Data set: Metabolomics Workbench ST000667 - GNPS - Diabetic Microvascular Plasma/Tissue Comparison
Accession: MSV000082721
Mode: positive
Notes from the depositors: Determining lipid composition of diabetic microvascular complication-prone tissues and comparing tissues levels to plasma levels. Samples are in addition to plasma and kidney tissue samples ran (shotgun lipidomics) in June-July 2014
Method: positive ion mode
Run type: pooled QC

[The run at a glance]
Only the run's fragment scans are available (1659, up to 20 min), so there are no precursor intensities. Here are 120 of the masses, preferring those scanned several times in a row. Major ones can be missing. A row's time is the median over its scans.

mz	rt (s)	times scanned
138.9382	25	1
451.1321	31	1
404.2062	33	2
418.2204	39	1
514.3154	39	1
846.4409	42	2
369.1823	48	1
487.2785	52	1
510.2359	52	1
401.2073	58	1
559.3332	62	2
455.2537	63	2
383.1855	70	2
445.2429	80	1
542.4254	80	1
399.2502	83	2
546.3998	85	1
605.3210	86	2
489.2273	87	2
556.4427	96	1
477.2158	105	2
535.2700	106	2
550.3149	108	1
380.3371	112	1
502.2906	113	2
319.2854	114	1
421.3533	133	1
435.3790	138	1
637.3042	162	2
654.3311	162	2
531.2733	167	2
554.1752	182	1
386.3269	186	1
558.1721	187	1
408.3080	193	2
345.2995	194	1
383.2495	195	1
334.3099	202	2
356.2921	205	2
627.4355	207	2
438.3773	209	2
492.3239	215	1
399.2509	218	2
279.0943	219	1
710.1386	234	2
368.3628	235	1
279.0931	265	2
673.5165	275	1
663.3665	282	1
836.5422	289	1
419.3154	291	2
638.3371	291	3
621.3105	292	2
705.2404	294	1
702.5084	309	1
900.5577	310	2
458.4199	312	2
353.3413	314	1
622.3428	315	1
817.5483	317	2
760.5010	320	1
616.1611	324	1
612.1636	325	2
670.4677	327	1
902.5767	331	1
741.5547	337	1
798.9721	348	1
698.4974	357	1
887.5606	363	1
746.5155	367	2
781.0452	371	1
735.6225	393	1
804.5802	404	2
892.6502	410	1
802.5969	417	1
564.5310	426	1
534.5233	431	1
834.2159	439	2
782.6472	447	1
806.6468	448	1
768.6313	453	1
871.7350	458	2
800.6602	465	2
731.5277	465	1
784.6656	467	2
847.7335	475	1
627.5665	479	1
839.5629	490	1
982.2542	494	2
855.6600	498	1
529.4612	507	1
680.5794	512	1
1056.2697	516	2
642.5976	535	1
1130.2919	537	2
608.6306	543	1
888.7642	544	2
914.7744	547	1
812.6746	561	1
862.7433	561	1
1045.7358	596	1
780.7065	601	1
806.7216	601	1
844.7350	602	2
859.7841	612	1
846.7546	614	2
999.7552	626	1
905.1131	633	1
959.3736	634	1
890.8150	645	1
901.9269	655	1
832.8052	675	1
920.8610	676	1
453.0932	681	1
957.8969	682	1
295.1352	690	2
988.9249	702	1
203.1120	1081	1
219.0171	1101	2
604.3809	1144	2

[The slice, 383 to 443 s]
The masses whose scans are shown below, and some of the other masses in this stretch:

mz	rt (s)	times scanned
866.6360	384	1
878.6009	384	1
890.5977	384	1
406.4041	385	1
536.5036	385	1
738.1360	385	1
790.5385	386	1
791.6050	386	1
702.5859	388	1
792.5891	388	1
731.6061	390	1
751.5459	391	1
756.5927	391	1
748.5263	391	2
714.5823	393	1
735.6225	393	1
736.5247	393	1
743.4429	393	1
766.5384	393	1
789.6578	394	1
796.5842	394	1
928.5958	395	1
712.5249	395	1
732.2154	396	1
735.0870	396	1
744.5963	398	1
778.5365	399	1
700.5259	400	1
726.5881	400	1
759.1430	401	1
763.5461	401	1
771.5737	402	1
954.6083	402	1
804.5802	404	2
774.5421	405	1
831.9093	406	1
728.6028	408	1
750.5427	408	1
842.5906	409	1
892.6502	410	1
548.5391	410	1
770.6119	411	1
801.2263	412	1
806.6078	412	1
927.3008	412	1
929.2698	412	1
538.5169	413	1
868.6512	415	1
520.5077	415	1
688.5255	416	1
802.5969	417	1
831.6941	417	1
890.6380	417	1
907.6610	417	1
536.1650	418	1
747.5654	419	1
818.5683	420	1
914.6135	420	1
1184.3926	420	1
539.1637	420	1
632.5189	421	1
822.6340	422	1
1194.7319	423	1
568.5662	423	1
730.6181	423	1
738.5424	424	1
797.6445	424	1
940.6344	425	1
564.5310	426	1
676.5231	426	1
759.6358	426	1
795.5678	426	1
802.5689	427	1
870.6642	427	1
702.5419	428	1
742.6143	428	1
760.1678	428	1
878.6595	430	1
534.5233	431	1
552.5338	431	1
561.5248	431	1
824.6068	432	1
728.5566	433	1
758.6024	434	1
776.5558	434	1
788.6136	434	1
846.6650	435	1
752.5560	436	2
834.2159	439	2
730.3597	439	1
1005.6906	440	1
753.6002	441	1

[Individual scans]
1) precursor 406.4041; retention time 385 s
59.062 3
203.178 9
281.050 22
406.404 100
Tentative composition C27H52NO+. This scan alone may not settle the call.

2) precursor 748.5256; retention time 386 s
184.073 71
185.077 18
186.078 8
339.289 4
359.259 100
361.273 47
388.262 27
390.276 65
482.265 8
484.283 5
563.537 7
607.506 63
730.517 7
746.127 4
Ion formula C43H75NO7P+; adduct and structure open. Class: Glycerophospholipids.
Peaks:
- 730.517 = C43H73NO6P+ (H2O lost)
- 484.283 = C25H43NO6P+
- 482.265 = C25H41NO6P+
- 390.276 = C20H41NO4P+
- 388.262 = C20H39NO4P+
- 361.273 = C23H37O3+
- 359.259 = C23H35O3+
- 339.289 = C21H39O3+
- 184.073 = C5H15NO4P+

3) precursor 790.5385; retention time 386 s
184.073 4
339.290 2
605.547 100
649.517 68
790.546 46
PE 40:7, C45H76NO8P, [M+H]+; phosphatidylethanolamine by its class-specific fragments. Sum composition; the individual chains are not resolved.

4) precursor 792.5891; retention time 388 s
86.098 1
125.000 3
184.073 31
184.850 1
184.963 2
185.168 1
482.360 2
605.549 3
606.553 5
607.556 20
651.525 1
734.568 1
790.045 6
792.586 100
Level 3: PC O-38:6 | C46H82NO7P | [M+H]+.
Peaks:
- 792.586 = precursor
- 605.549 = C39H73O4+
- 482.360 = C24H53NO6P+
- 184.073 = C5H15NO4P+
- 125.000 = C2H6O4P+

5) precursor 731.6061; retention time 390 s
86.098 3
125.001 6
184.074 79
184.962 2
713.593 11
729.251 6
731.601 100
[M+H]+ of SM 36:1;O2, C41H83N2O6P (rule-based lipid annotation).
Peaks:
- 731.601 = precursor
- 184.074 = C5H15NO4P+
- 125.001 = C2H6O4P+

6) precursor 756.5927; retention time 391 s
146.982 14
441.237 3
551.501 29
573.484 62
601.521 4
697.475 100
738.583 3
Tentative composition C43H82NO9+. This scan alone may not settle the call.

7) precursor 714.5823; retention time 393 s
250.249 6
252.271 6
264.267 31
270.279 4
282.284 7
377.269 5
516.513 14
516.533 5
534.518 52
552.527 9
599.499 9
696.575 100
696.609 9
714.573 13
HexCer 18:1;O2/17:0, C41H79NO8, [M+H]+; hexosylceramide by its class-specific fragments. Double-bond positions are not determined.
Peaks:
- 696.575 = C41H78NO7+ (H2O lost)
- 534.518 = C39H66+•
- 516.513 = C35H66NO+
- 377.269 = C23H37O4+

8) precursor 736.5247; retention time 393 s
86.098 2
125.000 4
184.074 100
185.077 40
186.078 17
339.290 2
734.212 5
ether phosphatidylcholine; PC O-34:6; C42H74NO7P; [M+H]+.
Peaks:
- 184.074 = C5H15NO4P+
- 125.000 = C2H6O4P+

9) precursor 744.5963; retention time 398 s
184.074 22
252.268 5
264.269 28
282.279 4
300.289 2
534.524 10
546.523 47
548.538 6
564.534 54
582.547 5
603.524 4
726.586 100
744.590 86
Level 3: related to HexCer 35:1;O2, with +CH2O (+30.0106 Da). (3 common, 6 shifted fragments) Likely C42H81NO9, observed as [M+H]+. The formula is firmer than the structure.
Peaks:
- 726.586 = C42H80NO8+ (H2O lost)
- 564.534 = C36H70NO3+
- 546.523 = C36H68NO2+
- 534.524 = C35H68NO2+
- 300.289 = C18H38NO2+
- 282.279 = C18H36NO+
- 264.269 = C18H34N+
- 252.268 = C17H34N+

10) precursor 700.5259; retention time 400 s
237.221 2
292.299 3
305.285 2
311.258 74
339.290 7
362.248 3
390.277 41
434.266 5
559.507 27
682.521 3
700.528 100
C39H75NO7P+; most likely C39H74NO7P as [M+H]+. No structure assigned. Class: Glycerophospholipids.
Peaks:
- 700.528 = precursor
- 559.507 = C37H67O3+
- 434.266 = C21H41NO6P+
- 390.277 = C20H41NO4P+
- 339.290 = C21H39O3+
- 311.258 = C19H35O3+
- 292.299 = C20H38N+

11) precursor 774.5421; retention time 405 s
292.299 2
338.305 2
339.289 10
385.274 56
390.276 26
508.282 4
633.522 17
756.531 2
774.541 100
C45H77NO7P+; most likely C45H76NO7P as [M+H]+. No structure assigned. Class: Glycerophospholipids.
Peaks:
- 774.541 = precursor
- 508.282 = C27H43NO6P+
- 390.276 = C20H41NO4P+
- 339.289 = C21H39O3+

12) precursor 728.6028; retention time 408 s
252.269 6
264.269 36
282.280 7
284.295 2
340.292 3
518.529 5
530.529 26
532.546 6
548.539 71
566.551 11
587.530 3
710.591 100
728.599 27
Fragments are those of a hexosylceramide. Mass fits HexCer 18:1;O2/18:0, C42H81NO8, as [M+H]+. Double-bond positions are not determined.
Peaks:
- 728.599 = precursor
- 710.591 = C42H80NO7+ (H2O lost)
- 566.551 = C36H72NO3+
- 548.539 = C36H70NO2+
- 532.546 = C36H70NO+
- 530.529 = C36H68NO+
- 518.529 = C35H68NO+
- 282.280 = C18H36NO+
- 264.269 = C18H34N+
- 252.269 = C17H34N+

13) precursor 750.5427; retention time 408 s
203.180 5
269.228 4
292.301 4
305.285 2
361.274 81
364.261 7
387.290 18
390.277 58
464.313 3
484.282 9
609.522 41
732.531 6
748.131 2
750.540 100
C43H77NO7P+; most likely C43H76NO7P as [M+H]+. No structure assigned. Class: Glycerophospholipids.
Peaks:
- 750.540 = precursor
- 732.531 = C43H75NO6P+ (H2O lost)
- 484.282 = C25H43NO6P+
- 387.290 = C25H39O3+
- 364.261 = C18H39NO4P+
- 361.274 = C23H37O3+
- 292.301 = C20H38N+
- 269.228 = C20H29+
- 203.180 = C15H23+

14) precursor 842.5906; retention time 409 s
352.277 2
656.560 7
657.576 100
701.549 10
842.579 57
Ion formula C46H85NO10P+; adduct and structure open.
Peaks:
- 701.549 = C40H78O7P+

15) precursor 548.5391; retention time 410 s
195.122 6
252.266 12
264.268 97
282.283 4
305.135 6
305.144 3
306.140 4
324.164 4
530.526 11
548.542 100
Tentative composition C36H70NO2+. This ion alone may not settle the call.
Peaks:
- 548.542 = precursor
- 264.268 = C18H34N+

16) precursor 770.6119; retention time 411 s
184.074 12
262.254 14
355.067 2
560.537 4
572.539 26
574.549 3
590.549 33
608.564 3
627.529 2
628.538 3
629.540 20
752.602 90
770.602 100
C44H84NO9+; most likely C44H83NO9 as [M+H]+. No structure assigned. Class: Sphingolipids.
Peaks:
- 752.602 = C44H82NO8+ (H2O lost)
- 629.540 = C37H73O7+
- 590.549 = C38H72NO3+
- 572.539 = C38H70NO2+
- 262.254 = C18H32N+

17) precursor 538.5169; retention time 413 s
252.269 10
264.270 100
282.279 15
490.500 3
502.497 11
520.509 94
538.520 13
Fragments are those of a ceramide. Mass fits Cer 18:1;O2/16:0, C34H67NO3, as [M+H]+. Double-bond positions are not determined.
Peaks:
- 538.520 = precursor
- 520.509 = C34H66NO2+ (H2O lost)
- 502.497 = C34H64NO+ (2 H2O lost)
- 282.279 = C18H36NO+
- 264.270 = C18H34N+
- 252.269 = C17H34N+

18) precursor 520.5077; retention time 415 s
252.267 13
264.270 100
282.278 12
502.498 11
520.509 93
Appears at about the same time as scan 17, and together they fit one molecule, C34H67NO3, as [M+H]+ there and [M+H-H2O]+ here. So this ion is probably C34H66NO2+.
Peaks:
- 520.509 = precursor
- 502.498 = C34H64NO+ (H2O lost)
- 282.278 = C18H36NO+
- 264.270 = C18H34N+

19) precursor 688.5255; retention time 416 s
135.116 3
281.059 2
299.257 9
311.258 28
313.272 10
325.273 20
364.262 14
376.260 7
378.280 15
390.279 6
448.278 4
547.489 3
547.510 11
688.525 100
C38H75NO7P+; most likely C38H74NO7P as [M+H]+. No structure assigned. Class: Glycerophospholipids.
Peaks:
- 688.525 = precursor
- 547.510 = C36H67O3+
- 390.279 = C20H41NO4P+
- 376.260 = C19H39NO4P+
- 325.273 = C20H37O3+
- 311.258 = C19H35O3+
- 299.257 = C18H35O3+

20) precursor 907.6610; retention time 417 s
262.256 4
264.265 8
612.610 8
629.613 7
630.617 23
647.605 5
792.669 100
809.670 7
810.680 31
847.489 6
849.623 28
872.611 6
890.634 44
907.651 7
C48H95N2O11S+; most likely C48H91NO11S as [M+NH4]+. No structure assigned.
Peaks:
- 849.623 = C45H89N2O10S+ (C3H6O lost)
- 810.680 = C48H92NO8+ (H3NO3S lost)
- 630.617 = C42H80NO2+

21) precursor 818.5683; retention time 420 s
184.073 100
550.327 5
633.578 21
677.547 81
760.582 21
Ion formula C47H81NO8P+; adduct and structure open. Class: Glycerophospholipids.
Peaks:
- 184.073 = C5H15NO4P+

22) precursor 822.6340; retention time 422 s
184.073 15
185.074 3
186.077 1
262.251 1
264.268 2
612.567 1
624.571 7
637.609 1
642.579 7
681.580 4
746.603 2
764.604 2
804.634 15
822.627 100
[M+H]+ of PC O-40:5, C48H88NO7P (rule-based lipid annotation). Only the total of carbons and double bonds is known.
Peaks:
- 746.603 = C42H85NO7P+ (C6H4 lost)
- 624.571 = C42H74NO2+
- 264.268 = C18H34N+
- 184.073 = C5H15NO4P+

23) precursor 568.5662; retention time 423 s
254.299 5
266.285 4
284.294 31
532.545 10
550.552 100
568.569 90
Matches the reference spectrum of Cer 36:0;O2: C36H73NO3, ion [M+H]+. Only the total of carbons and double bonds is known.
Peaks:
- 568.569 = precursor
- 532.545 = C36H70NO+ (2 H2O lost)
- 284.294 = C18H38NO+
- 266.285 = C18H36N+

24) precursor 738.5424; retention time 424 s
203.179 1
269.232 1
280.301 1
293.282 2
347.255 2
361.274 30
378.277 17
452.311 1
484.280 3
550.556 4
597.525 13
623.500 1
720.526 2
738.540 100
C42H77NO7P+; most likely C42H76NO7P as [M+H]+. No structure assigned.
Peaks:
- 738.540 = precursor
- 597.525 = C40H69O3+
- 550.556 = C36H72NO2+
- 484.280 = C25H43NO6P+
- 378.277 = C19H41NO4P+
- 361.274 = C23H37O3+

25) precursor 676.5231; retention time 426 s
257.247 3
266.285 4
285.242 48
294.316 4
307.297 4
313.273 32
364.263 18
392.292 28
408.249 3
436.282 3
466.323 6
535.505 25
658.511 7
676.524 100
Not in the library, but it fragments like PE O-36:2 offset by -54.0470 = -C4H6. 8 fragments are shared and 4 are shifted. That gives C37H74NO7P ([M+H]+). The link is tentative.
Peaks:
- 676.524 = precursor
- 392.292 = C20H43NO4P+
- 313.273 = C19H37O3+
- 294.316 = C20H40N+
- 285.242 = C17H33O3+
- 266.285 = C18H36N+

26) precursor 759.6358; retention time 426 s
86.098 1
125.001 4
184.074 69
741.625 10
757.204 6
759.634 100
Level 3: SM 38:1;O2 | C43H87N2O6P | [M+H]+. Sum composition; the individual chains are not resolved.
Peaks:
- 759.634 = precursor
- 741.625 = C43H86N2O5P+ (H2O lost)
- 184.074 = C5H15NO4P+
- 125.001 = C2H6O4P+

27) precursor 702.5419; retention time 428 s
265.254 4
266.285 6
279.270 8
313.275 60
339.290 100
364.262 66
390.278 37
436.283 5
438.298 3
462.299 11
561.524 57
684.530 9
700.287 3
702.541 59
C39H77NO7P+; most likely C39H76NO7P as [M+H]+. No structure assigned. Class: Glycerophospholipids.
Peaks:
- 702.541 = precursor
- 684.530 = C39H75NO6P+ (H2O lost)
- 561.524 = C37H69O3+
- 462.299 = C23H45NO6P+
- 436.283 = C21H43NO6P+
- 390.278 = C20H41NO4P+
- 339.290 = C21H39O3+
- 313.275 = C19H37O3+
- 279.270 = C19H35O+
- 266.285 = C18H36N+

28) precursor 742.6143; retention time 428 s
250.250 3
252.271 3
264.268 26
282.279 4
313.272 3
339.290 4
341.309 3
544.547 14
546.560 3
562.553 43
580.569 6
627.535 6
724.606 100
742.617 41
[M+H]+ of HexCer 37:1;O2, C43H83NO8.
Peaks:
- 742.617 = precursor
- 724.606 = C43H82NO7+ (H2O lost)
- 627.535 = C41H71O4+
- 580.569 = C37H74NO3+
- 562.553 = C37H72NO2+
- 544.547 = C37H70NO+
- 339.290 = C21H39O3+
- 282.279 = C18H36NO+
- 264.268 = C18H34N+

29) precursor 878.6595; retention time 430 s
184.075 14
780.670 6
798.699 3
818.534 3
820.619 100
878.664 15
Tentative composition C51H93NO8P+.
Peaks:
- 878.664 = precursor
- 820.619 = C48H87NO7P+ (C3H6O lost)
- 184.075 = C12H10NO+

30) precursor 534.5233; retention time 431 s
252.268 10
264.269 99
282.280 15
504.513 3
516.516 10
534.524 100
Ion formula C35H68NO2+; adduct and structure open.
Peaks:
- 534.524 = precursor
- 516.516 = C35H66NO+ (H2O lost)
- 282.280 = C18H36NO+
- 264.269 = C18H34N+
- 252.268 = C17H34N+

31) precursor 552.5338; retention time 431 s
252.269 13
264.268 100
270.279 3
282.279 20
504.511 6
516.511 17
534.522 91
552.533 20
ceramide; Cer 18:1;O2/17:0; C35H69NO3; [M+H]+.
Peaks:
- 552.533 = precursor
- 534.522 = C35H68NO2+ (H2O lost)
- 282.279 = C18H36NO+
- 264.268 = C18H34N+
- 252.269 = C17H34N+

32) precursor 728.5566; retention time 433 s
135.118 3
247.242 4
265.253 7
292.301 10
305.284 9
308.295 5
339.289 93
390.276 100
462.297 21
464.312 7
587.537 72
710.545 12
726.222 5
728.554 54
[M+H]+ of PE O-36:3, C41H78NO7P; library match, given at the level the spectrum supports. Sum composition; the individual chains are not resolved.
Peaks:
- 728.554 = precursor
- 587.537 = C39H71O3+
- 464.312 = C23H47NO6P+
- 462.297 = C23H45NO6P+
- 390.276 = C20H41NO4P+
- 339.289 = C21H39O3+
- 308.295 = C20H38NO+
- 305.284 = C21H37O+
- 292.301 = C20H38N+
- 265.253 = C18H33O+
- 135.118 = C10H15+

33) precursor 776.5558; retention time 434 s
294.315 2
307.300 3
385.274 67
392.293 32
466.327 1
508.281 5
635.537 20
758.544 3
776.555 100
Ion formula C45H79NO7P+; adduct and structure open. Class: Glycerophospholipids.
Peaks:
- 776.555 = precursor
- 508.281 = C27H43NO6P+
- 392.293 = C20H43NO4P+
- 307.300 = C21H39O+

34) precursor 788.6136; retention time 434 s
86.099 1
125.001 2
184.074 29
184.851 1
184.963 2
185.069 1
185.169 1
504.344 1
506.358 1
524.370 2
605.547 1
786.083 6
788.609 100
Lipid: PC 36:1 (C44H86NO8P, [M+H]+).
Peaks:
- 788.609 = precursor
- 524.370 = C26H55NO7P+
- 184.074 = C5H15NO4P+

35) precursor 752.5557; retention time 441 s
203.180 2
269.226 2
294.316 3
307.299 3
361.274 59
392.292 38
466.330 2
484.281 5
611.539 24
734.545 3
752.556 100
[M+H]+ of PE O-38:5, C43H78NO7P.
Peaks:
- 752.556 = precursor
- 611.539 = C41H71O3+
- 484.281 = C25H43NO6P+
- 392.292 = C20H43NO4P+
- 361.274 = C23H37O3+
- 307.299 = C21H39O+
- 294.316 = C20H40N+
- 203.180 = C15H23+

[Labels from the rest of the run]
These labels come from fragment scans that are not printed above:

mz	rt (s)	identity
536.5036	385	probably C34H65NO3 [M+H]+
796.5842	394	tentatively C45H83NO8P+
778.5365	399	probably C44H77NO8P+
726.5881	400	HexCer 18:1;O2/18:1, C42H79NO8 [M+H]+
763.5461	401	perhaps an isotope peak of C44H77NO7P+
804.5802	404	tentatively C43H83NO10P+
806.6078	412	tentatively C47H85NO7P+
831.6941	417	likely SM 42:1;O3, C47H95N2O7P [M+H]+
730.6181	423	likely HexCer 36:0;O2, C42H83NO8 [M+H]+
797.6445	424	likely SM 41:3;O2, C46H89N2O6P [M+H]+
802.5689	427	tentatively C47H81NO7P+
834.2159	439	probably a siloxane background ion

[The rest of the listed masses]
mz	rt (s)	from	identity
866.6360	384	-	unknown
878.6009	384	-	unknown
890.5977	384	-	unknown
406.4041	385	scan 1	tentatively C27H52NO+
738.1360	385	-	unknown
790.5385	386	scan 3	PE 40:7, C45H76NO8P [M+H]+
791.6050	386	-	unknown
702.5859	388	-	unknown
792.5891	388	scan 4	PC O-38:6, C46H82NO7P [M+H]+
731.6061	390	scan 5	SM 36:1;O2, C41H83N2O6P [M+H]+
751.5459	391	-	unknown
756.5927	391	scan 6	tentatively C43H82NO9+
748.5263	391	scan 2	C43H75NO7P+
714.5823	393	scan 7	HexCer 18:1;O2/17:0, C41H79NO8 [M+H]+
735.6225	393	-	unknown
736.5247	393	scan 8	PC O-34:6, C42H74NO7P [M+H]+
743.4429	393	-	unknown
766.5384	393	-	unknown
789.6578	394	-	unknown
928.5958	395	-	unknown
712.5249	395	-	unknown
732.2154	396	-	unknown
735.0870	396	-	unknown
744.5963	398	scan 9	probably C42H81NO9 [M+H]+
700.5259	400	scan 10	probably C39H74NO7P [M+H]+
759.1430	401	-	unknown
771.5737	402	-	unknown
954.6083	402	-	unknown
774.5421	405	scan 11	probably C45H76NO7P [M+H]+
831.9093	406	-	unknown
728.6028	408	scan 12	HexCer 18:1;O2/18:0, C42H81NO8 [M+H]+
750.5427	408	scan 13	probably C43H76NO7P [M+H]+
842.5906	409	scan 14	C46H85NO10P+
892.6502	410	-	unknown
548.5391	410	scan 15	tentatively C36H70NO2+
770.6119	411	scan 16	probably C44H83NO9 [M+H]+
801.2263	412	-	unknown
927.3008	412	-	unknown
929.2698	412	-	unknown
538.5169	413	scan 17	Cer 18:1;O2/16:0, C34H67NO3 [M+H]+
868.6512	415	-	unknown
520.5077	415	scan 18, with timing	probably [M+H-H2O]+ of the molecule that gives 538.5169 (Cer 18:1;O2/16:0)
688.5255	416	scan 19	probably C38H74NO7P [M+H]+
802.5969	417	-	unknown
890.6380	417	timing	probably [M+H]+ of the molecule that gives 907.6610 (C48H91NO11S)
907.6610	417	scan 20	probably C48H91NO11S [M+NH4]+
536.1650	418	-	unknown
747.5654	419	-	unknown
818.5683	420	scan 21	C47H81NO8P+
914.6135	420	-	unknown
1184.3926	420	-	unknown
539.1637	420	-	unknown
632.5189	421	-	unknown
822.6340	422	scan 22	PC O-40:5, C48H88NO7P [M+H]+
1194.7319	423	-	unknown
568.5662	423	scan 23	putatively Cer 36:0;O2, C36H73NO3 [M+H]+
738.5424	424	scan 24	probably C42H76NO7P [M+H]+
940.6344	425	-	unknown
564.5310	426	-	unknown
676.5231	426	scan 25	probably C37H74NO7P [M+H]+
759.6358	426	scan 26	SM 38:1;O2, C43H87N2O6P [M+H]+
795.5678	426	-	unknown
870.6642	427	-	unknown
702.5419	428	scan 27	probably C39H76NO7P [M+H]+
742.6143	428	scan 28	HexCer 37:1;O2, C43H83NO8 [M+H]+
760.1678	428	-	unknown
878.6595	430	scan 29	tentatively C51H93NO8P+
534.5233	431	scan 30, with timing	probably [M+H-H2O]+ of the molecule that gives 552.5338 (Cer 18:1;O2/17:0)
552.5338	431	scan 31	Cer 18:1;O2/17:0, C35H69NO3 [M+H]+
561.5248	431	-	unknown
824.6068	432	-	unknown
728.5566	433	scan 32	putatively PE O-36:3, C41H78NO7P [M+H]+
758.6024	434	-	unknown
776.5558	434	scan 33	C45H79NO7P+
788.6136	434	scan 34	PC 36:1, C44H86NO8P [M+H]+
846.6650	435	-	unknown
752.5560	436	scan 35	PE O-38:5, C43H78NO7P [M+H]+
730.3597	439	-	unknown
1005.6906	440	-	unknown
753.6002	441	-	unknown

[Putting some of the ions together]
- At 413 s, 2 masses probably come from one molecule, Cer 18:1;O2/16:0 (C34H67NO3): 538.5169 [M+H]+ and 520.5077 [M+H-H2O]+.
- At 417 s, 2 masses probably come from one molecule, C48H91NO11S: 907.6610 [M+NH4]+ and 890.6380 [M+H]+.
- At 431 s, 2 masses probably come from one molecule, Cer 18:1;O2/17:0 (C35H69NO3): 552.5338 [M+H]+ and 534.5233 [M+H-H2O]+.